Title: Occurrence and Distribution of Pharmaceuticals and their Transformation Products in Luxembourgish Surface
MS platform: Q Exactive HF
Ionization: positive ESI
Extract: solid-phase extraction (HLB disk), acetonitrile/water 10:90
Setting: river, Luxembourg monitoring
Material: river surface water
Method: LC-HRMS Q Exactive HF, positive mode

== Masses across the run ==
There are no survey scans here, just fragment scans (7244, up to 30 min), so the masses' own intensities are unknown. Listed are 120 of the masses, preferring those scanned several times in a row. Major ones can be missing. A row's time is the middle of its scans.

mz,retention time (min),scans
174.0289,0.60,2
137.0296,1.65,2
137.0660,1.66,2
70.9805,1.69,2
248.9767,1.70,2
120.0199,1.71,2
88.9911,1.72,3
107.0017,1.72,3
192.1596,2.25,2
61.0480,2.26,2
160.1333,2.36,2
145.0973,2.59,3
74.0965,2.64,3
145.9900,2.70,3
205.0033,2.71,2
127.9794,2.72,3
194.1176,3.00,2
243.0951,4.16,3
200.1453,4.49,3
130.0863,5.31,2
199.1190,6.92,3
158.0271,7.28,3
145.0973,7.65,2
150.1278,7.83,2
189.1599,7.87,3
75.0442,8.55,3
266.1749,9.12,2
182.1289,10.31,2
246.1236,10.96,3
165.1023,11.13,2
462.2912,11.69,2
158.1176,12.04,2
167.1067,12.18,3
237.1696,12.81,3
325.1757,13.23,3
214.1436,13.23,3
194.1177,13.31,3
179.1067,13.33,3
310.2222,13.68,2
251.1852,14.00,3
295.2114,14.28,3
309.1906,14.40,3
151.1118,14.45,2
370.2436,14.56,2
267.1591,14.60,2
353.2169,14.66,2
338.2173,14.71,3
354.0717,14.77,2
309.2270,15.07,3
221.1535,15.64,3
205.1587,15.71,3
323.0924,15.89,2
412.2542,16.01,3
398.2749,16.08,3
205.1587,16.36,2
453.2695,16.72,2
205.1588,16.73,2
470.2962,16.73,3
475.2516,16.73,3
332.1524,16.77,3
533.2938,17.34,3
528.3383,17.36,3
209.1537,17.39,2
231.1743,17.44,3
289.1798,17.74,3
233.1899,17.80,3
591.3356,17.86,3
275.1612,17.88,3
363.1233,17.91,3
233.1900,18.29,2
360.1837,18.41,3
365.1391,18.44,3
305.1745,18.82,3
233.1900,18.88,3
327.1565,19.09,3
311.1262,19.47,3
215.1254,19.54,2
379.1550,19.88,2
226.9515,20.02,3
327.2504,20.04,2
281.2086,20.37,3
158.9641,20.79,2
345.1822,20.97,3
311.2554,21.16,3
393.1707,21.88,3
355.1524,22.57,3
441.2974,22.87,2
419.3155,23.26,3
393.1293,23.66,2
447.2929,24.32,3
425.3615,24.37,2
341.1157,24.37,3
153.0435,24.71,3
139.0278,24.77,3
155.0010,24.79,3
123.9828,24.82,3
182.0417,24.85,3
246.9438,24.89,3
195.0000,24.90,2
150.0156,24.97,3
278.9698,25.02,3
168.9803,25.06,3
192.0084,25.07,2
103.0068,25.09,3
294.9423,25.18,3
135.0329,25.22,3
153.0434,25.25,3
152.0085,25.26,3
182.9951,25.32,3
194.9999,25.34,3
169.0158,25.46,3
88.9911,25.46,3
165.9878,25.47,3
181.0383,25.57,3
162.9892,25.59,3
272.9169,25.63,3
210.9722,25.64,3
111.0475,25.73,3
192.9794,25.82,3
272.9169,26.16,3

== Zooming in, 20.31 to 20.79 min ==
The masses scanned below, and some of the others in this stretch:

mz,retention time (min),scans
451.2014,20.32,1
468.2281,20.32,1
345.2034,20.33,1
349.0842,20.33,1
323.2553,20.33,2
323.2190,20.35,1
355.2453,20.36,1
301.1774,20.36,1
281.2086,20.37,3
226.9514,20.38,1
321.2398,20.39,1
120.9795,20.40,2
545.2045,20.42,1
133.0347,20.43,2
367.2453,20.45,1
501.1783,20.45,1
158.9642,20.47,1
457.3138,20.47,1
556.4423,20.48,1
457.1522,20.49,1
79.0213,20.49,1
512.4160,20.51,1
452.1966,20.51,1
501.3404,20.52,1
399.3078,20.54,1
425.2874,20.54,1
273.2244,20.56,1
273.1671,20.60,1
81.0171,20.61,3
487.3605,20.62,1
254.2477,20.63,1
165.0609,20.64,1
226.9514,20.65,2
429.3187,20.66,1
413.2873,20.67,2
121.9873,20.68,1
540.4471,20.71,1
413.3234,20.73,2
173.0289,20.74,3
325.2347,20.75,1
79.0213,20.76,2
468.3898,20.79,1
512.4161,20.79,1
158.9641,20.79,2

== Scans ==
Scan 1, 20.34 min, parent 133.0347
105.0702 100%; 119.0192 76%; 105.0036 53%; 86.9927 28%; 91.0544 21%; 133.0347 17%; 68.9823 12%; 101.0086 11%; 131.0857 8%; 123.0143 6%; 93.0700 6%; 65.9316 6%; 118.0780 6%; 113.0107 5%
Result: Reads as magnesium adduct ion (MgC3H9O4+). Confidence 0.83.

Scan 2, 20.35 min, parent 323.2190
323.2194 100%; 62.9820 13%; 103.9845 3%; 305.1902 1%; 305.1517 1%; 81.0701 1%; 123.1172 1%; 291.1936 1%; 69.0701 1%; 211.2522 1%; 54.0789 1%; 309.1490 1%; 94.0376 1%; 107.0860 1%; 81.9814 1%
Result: Tentative composition C17H32NaO4+. This spectrum alone may not be enough to confirm it.

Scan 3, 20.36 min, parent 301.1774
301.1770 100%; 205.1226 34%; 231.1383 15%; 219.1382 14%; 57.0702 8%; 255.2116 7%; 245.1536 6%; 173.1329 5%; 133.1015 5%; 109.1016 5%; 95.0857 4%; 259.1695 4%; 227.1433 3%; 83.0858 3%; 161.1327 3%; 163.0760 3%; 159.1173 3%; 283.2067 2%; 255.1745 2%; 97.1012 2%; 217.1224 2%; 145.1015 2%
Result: C17H26NaO3+; most likely C17H26O3 as [M+Na]+. No structure assigned. This scan alone may not settle the call. Confidence 0.71.
Chance of each structure for C17H26O3 [M+Na]+: Paradol, CCCCCCCC(=O)CCc1ccc(O)c(OC)c1 0.22 | not listed 0.78
Peak formulas, by exact mass: 57.0702 C4H9+ | 83.0858 C6H11+ | 95.0857 C7H11+ | 97.1012 C7H13+ | 109.1016 C8H13+ | 133.1015 C10H13+ | 145.1015 C11H13+ | 159.1173 C12H15+ | 161.1327 C12H17+ | 163.0760 C10H11O2+ | 173.1329 C13H17+ | 205.1226 C13H17O2+ (C4H9NaO lost) | 217.1224 C14H17O2+ | 219.1382 C14H19O2+ (C3H7NaO lost) | 227.1433 C16H19O+ | 231.1383 C15H19O2+ | 245.1536 C16H21O2+ | 259.1695 C17H23O2+ | 301.1770 C17H26NaO3+ (precursor)

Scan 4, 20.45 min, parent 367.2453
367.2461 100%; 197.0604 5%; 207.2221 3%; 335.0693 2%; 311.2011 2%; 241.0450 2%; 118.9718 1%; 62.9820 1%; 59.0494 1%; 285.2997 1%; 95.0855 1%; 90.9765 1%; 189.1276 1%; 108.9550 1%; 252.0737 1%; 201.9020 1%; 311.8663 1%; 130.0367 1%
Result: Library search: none. Formula: undetermined. Small ions: 95.0855 C7H11+, 59.0494 C3H7O+.

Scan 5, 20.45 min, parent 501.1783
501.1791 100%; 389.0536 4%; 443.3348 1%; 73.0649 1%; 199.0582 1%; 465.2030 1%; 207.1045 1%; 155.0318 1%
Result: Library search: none. Formula: undetermined. Mass differences fit HCl to 465.2030. Small ions: 73.0649 C4H9O+.

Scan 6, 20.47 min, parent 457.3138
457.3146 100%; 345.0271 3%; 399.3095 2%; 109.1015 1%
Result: Tentative composition C23H46NaO7+. This scan alone may not settle the call.

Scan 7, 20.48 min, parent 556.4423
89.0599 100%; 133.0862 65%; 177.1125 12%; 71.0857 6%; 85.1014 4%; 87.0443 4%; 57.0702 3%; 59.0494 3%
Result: [M+NH4]+ of C28H58O9; a weak lead is Octaethylene glycol monododecyl ether, CCCCCCCCCCCCOCCOCCOCCOCCOCCOCCOCCOCCO or something close to it. Confidence 0.56. Class: Organooxygen compounds.
Peak formulas, by exact mass: 71.0857 C5H11+ | 85.1014 C6H13+ | 89.0599 C4H9O2+ | 133.0862 C6H13O3+ | 177.1125 C8H17O4+

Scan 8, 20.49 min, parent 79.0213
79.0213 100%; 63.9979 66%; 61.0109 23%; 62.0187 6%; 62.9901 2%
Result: C2H6OS, seen as [M+H]+; assigned to Dimethyl sulfoxide, C[S+](C)[O-]. Confidence 0.90.
Chance of each structure for C2H6OS [M+H]+: Dimethyl sulfoxide, C[S+](C)[O-] 0.90 | not listed 0.10
Peak formulas, by exact mass: 61.0109 C2H5S+ (H2O lost) | 79.0213 C2H7OS+ (precursor)

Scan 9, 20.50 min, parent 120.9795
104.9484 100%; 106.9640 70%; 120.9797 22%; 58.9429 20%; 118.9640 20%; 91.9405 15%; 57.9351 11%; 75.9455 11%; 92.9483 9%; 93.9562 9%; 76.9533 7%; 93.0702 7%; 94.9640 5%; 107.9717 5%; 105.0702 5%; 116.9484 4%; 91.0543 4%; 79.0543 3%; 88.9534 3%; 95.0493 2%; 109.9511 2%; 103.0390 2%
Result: Reads as inorganic or metal-containing ion. Confidence 0.80.

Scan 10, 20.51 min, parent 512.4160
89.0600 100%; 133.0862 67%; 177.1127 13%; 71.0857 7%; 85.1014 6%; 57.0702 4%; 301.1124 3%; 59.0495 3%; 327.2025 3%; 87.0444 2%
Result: C26H58NO8+; most likely C26H54O8 as [M+NH4]+. No structure assigned. Confidence 0.94. Class: Organooxygen compounds.
Chance of each structure for C26H54O8 [M+NH4]+: Dodecylheptaglycol, CCCCCCCCCCCCOCCOCCOCCOCCOCCOCCOCCO 0.32 | CCCCCCCCCCC(C)OCCOCCOCCOCCOCCOCCOCCO (in silico) 0.04 | not listed 0.64
Peak formulas, by exact mass: 57.0702 C4H9+ | 71.0857 C5H11+ | 85.1014 C6H13+ | 89.0600 C4H9O2+ | 133.0862 C6H13O3+ | 177.1127 C8H17O4+

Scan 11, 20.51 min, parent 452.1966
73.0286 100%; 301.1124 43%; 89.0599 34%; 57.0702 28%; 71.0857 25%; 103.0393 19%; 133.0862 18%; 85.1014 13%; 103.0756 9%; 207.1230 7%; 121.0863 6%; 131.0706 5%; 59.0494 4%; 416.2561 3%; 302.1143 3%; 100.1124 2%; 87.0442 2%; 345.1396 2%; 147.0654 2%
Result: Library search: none. Candidate ion formulas, none certain: C19H36NO7P2+ 0.53. Top candidate: [M+H]+ of C19H35NO7P2. Under C19H36NO7P2+: fragment formulas: 301.1124 C14H23O3P2+, 133.0862 C6H13O3+, 131.0706 C6H11O3+, 121.0863 C5H13O3+, 103.0756 C5H11O2+, 103.0393 C4H7O3+, 89.0599 C4H9O2+, 85.1014 C6H13+, 73.0286 C3H5O2+, 71.0857 C5H11+, 59.0494 C3H7O+, 57.0702 C4H9+.

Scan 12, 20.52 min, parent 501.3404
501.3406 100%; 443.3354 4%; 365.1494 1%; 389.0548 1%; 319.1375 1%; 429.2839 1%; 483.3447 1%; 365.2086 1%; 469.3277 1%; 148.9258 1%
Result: Tentative composition C25H50NaO8+. This scan alone may not settle the call. Confidence 0.72.
Chance of each structure for C25H50O8 [M+Na]+: CCCCCCCCCCCCCOCCOCCOCCOCCOCCOCC(=O)O 0.11 | methyl 9,10,12,13,15,16-hexamethoxyoctadecanoate, CCC(OC)C(CC(OC)C(CC(OC)C(CCCCCCCC(=O)OC)OC)OC)OC 0.03 | methyl 6,7,9,10,12,13-hexamethoxyoctadecanoate, CCCCCC(OC)C(CC(OC)C(CC(OC)C(CCCCC(=O)OC)OC)OC)OC 0.03 | not listed 0.83
Peak formulas, by exact mass: 319.1375 C12H24NaO8+ | 443.3354 C23H48NaO6+ (C2H2O2 lost) | 501.3406 C25H50NaO8+ (precursor)

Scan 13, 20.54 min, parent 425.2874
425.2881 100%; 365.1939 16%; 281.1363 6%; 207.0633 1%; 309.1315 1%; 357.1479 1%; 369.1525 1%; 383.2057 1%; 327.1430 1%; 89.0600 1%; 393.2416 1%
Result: The ion is C22H42NaO6+. Another ion of the same compound would help confirm this.

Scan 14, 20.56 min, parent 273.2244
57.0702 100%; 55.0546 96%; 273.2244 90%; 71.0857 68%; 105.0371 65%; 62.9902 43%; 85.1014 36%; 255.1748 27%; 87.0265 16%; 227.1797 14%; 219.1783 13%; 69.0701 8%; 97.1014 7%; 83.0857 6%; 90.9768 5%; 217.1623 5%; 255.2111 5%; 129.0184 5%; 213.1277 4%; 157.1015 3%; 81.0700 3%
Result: C16H33OS+; most likely C16H32OS as [M+H]+. No structure assigned. Confidence 0.79.
Peak formulas, by exact mass: 55.0546 C4H7+ | 57.0702 C4H9+ | 62.9902 CH3OS+ | 69.0701 C5H9+ | 71.0857 C5H11+ | 83.0857 C6H11+ | 85.1014 C6H13+ | 87.0265 C4H7S+ | 97.1014 C7H13+ | 105.0371 C4H9OS+ | 217.1623 C12H25OS+ (C4H8 lost) | 219.1783 C12H27OS+ (C4H6 lost) | 273.2244 C16H33OS+ (precursor)

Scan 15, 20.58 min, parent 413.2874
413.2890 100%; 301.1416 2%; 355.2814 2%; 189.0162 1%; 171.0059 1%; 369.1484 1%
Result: The ion is C21H42NaO6+. Another ion of the same compound would help confirm this.

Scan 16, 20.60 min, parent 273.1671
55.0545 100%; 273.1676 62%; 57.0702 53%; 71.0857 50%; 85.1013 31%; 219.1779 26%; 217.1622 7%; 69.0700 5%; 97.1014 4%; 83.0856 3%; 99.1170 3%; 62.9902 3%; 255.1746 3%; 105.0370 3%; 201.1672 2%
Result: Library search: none. Candidate ion formulas, none certain: C18H25S+ 0.30; C12H26NaO5+ 0.14. Small ions: 85.1013 C6H13+, 71.0857 C5H11+, 69.0700 C5H9+, 57.0702 C4H9+, 55.0545 C4H7+.

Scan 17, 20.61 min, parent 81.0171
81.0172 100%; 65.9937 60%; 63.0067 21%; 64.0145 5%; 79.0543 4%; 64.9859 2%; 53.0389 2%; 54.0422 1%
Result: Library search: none. Formula: undetermined. Mass differences fit H2O to 63.0067.

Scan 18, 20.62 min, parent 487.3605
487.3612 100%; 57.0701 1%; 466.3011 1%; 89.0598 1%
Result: C25H52NaO7+; most likely C25H52O7 as [M+Na]+. No structure assigned. Confidence 0.88. Class: Organooxygen compounds. Another ion of the same compound would help confirm this.
Peak formulas, by exact mass: 57.0701 C4H9+ | 487.3612 C25H52NaO7+ (precursor)

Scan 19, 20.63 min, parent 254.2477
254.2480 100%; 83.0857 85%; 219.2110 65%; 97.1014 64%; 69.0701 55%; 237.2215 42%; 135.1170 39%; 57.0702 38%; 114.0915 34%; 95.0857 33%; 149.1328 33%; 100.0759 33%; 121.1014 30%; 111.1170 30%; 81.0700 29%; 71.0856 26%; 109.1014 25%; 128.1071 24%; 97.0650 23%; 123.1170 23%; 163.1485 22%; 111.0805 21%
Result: C16H32NO+; most likely C16H31NO as [M+H]+. No structure assigned. Confidence 0.75. Class: Fatty Acyls.
Peak formulas, by exact mass: 57.0702 C4H9+ | 69.0701 C5H9+ | 71.0856 C5H11+ | 81.0700 C6H9+ | 83.0857 C6H11+ | 95.0857 C7H11+ | 97.0650 C6H9O+ | 97.1014 C7H13+ | 100.0759 C5H10NO+ | 109.1014 C8H13+ | 111.0805 C7H11O+ | 111.1170 C8H15+ | 114.0915 C6H12NO+ | 121.1014 C9H13+ | 123.1170 C9H15+ | 128.1071 C7H14NO+ | 135.1170 C10H15+ | 219.2110 C16H27+ (H2O + NH3 lost) | 237.2215 C16H29O+ (NH3 lost) | 254.2480 C16H32NO+ (precursor)

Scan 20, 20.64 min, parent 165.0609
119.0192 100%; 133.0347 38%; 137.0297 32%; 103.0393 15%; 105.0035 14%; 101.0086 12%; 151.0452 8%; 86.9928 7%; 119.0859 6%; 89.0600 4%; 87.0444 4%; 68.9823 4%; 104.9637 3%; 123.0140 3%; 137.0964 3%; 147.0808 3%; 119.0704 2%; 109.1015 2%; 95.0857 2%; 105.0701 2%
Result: Reads as magnesium adduct ion (MgC4H13O5+). Confidence 0.94.

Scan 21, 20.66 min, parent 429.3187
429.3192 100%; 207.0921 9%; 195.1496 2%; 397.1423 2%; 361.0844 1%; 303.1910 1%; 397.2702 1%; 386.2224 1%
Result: Tentative composition C22H46NaO6+. Another ion of the same compound would help confirm this.

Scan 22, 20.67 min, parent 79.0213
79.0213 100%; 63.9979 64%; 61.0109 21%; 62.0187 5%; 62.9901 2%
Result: C2H6OS, seen as [M+H]+; assigned to Dimethyl sulfoxide, C[S+](C)[O-]. Confidence 0.90.
Chance of each structure for C2H6OS [M+H]+: Dimethyl sulfoxide, C[S+](C)[O-] 0.90 | not listed 0.10
Peak formulas, by exact mass: 61.0109 C2H5S+ (H2O lost) | 79.0213 C2H7OS+ (precursor)

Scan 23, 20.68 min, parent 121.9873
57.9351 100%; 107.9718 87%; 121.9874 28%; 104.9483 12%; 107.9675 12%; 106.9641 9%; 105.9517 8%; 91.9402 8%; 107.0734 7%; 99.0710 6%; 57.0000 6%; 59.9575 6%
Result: Reads as inorganic or metal-containing ion. Confidence 0.80.

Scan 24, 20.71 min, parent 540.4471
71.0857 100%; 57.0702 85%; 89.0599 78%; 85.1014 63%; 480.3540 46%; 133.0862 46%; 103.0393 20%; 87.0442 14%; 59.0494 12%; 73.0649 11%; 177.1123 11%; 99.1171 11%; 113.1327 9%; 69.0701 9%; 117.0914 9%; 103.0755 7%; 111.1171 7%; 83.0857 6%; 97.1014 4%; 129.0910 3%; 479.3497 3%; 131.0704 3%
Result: [M+NH4]+ of C28H58O8; a weak lead is CCCCCCCCCCCCCCOCCOCCOCCOCCOCCOCCOCCO or something close to it. Confidence 0.52. Class: Organooxygen compounds.
Chance of each structure for C28H58O8 [M+NH4]+: CCCCCCCCCCCCCCOCCOCCOCCOCCOCCOCCOCCO 0.48 | not listed 0.52
Peak formulas, by exact mass: 57.0702 C4H9+ | 59.0494 C3H7O+ | 69.0701 C5H9+ | 71.0857 C5H11+ | 73.0649 C4H9O+ | 83.0857 C6H11+ | 85.1014 C6H13+ | 87.0442 C4H7O2+ | 99.1171 C7H15+ | 103.0393 C4H7O3+ | 103.0755 C5H11O2+ | 111.1171 C8H15+ | 113.1327 C8H17+ | 117.0914 C6H13O2+

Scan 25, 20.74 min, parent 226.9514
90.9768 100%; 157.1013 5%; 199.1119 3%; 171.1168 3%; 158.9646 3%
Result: Reads as salt cluster ion. Confidence 0.97.

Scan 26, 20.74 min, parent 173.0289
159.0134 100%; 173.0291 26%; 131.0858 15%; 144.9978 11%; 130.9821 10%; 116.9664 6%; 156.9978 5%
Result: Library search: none. Formula: undetermined. Mass differences fit C2H4 to 144.9978.

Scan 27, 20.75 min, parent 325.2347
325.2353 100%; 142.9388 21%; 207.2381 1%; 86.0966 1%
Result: The ion is C17H34NaO4+. Another ion of the same compound would help confirm this.

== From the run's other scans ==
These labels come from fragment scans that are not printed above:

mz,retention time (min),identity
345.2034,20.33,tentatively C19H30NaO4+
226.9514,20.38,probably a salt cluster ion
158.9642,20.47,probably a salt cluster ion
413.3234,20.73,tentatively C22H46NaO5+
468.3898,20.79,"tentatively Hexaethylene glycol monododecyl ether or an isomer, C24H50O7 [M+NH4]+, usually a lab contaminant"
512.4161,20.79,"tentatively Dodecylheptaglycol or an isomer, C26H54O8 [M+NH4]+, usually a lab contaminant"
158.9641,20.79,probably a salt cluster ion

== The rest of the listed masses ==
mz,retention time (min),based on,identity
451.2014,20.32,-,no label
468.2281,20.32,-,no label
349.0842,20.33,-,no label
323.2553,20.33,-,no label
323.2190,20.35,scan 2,tentatively C17H32NaO4+
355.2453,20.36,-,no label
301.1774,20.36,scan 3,probably C17H26O3 [M+Na]+
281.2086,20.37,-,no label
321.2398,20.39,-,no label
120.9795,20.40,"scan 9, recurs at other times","probably an inorganic or metal-containing ion (perhaps background, or a peak's tail)"
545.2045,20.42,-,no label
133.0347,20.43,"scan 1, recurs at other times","probably a magnesium adduct ion (perhaps background, or a peak's tail)"
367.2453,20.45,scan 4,no label
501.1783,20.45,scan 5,no label
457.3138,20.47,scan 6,tentatively C23H46NaO7+
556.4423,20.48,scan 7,"tentatively Octaethylene glycol monododecyl ether or an isomer, C28H58O9 [M+NH4]+, usually a lab contaminant"
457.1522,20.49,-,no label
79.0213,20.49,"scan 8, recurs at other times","Dimethyl sulfoxide, C2H6OS [M+H]+, usually a lab contaminant (perhaps background, or a peak's tail)"
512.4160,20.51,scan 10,probably C26H54O8 [M+NH4]+
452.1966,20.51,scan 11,no label
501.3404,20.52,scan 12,tentatively C25H50NaO8+
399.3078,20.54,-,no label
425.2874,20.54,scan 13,probably C22H42NaO6+
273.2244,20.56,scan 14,probably C16H32OS [M+H]+
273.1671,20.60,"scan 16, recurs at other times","no label (perhaps background, or a peak's tail)"
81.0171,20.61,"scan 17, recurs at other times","no label (perhaps background, or a peak's tail)"
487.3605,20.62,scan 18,probably C25H52O7 [M+Na]+
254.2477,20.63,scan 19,probably C16H31NO [M+H]+
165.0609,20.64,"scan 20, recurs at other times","probably a magnesium adduct ion (perhaps background, or a peak's tail)"
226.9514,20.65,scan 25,probably a salt cluster ion
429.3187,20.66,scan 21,tentatively C22H46NaO6+
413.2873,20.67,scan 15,probably C21H42NaO6+
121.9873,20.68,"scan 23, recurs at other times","probably an inorganic or metal-containing ion (perhaps background, or a peak's tail)"
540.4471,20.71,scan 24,"tentatively CCCCCCCCCCCCCCOCCOCCOCCOCCOCCOCCOCCO or an isomer, C28H58O8 [M+NH4]+, usually a lab contaminant"
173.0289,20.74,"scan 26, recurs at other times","no label (perhaps background, or a peak's tail)"
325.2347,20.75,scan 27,probably C17H34NaO4+
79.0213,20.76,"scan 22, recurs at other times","Dimethyl sulfoxide, C2H6OS [M+H]+, usually a lab contaminant (perhaps background, or a peak's tail)"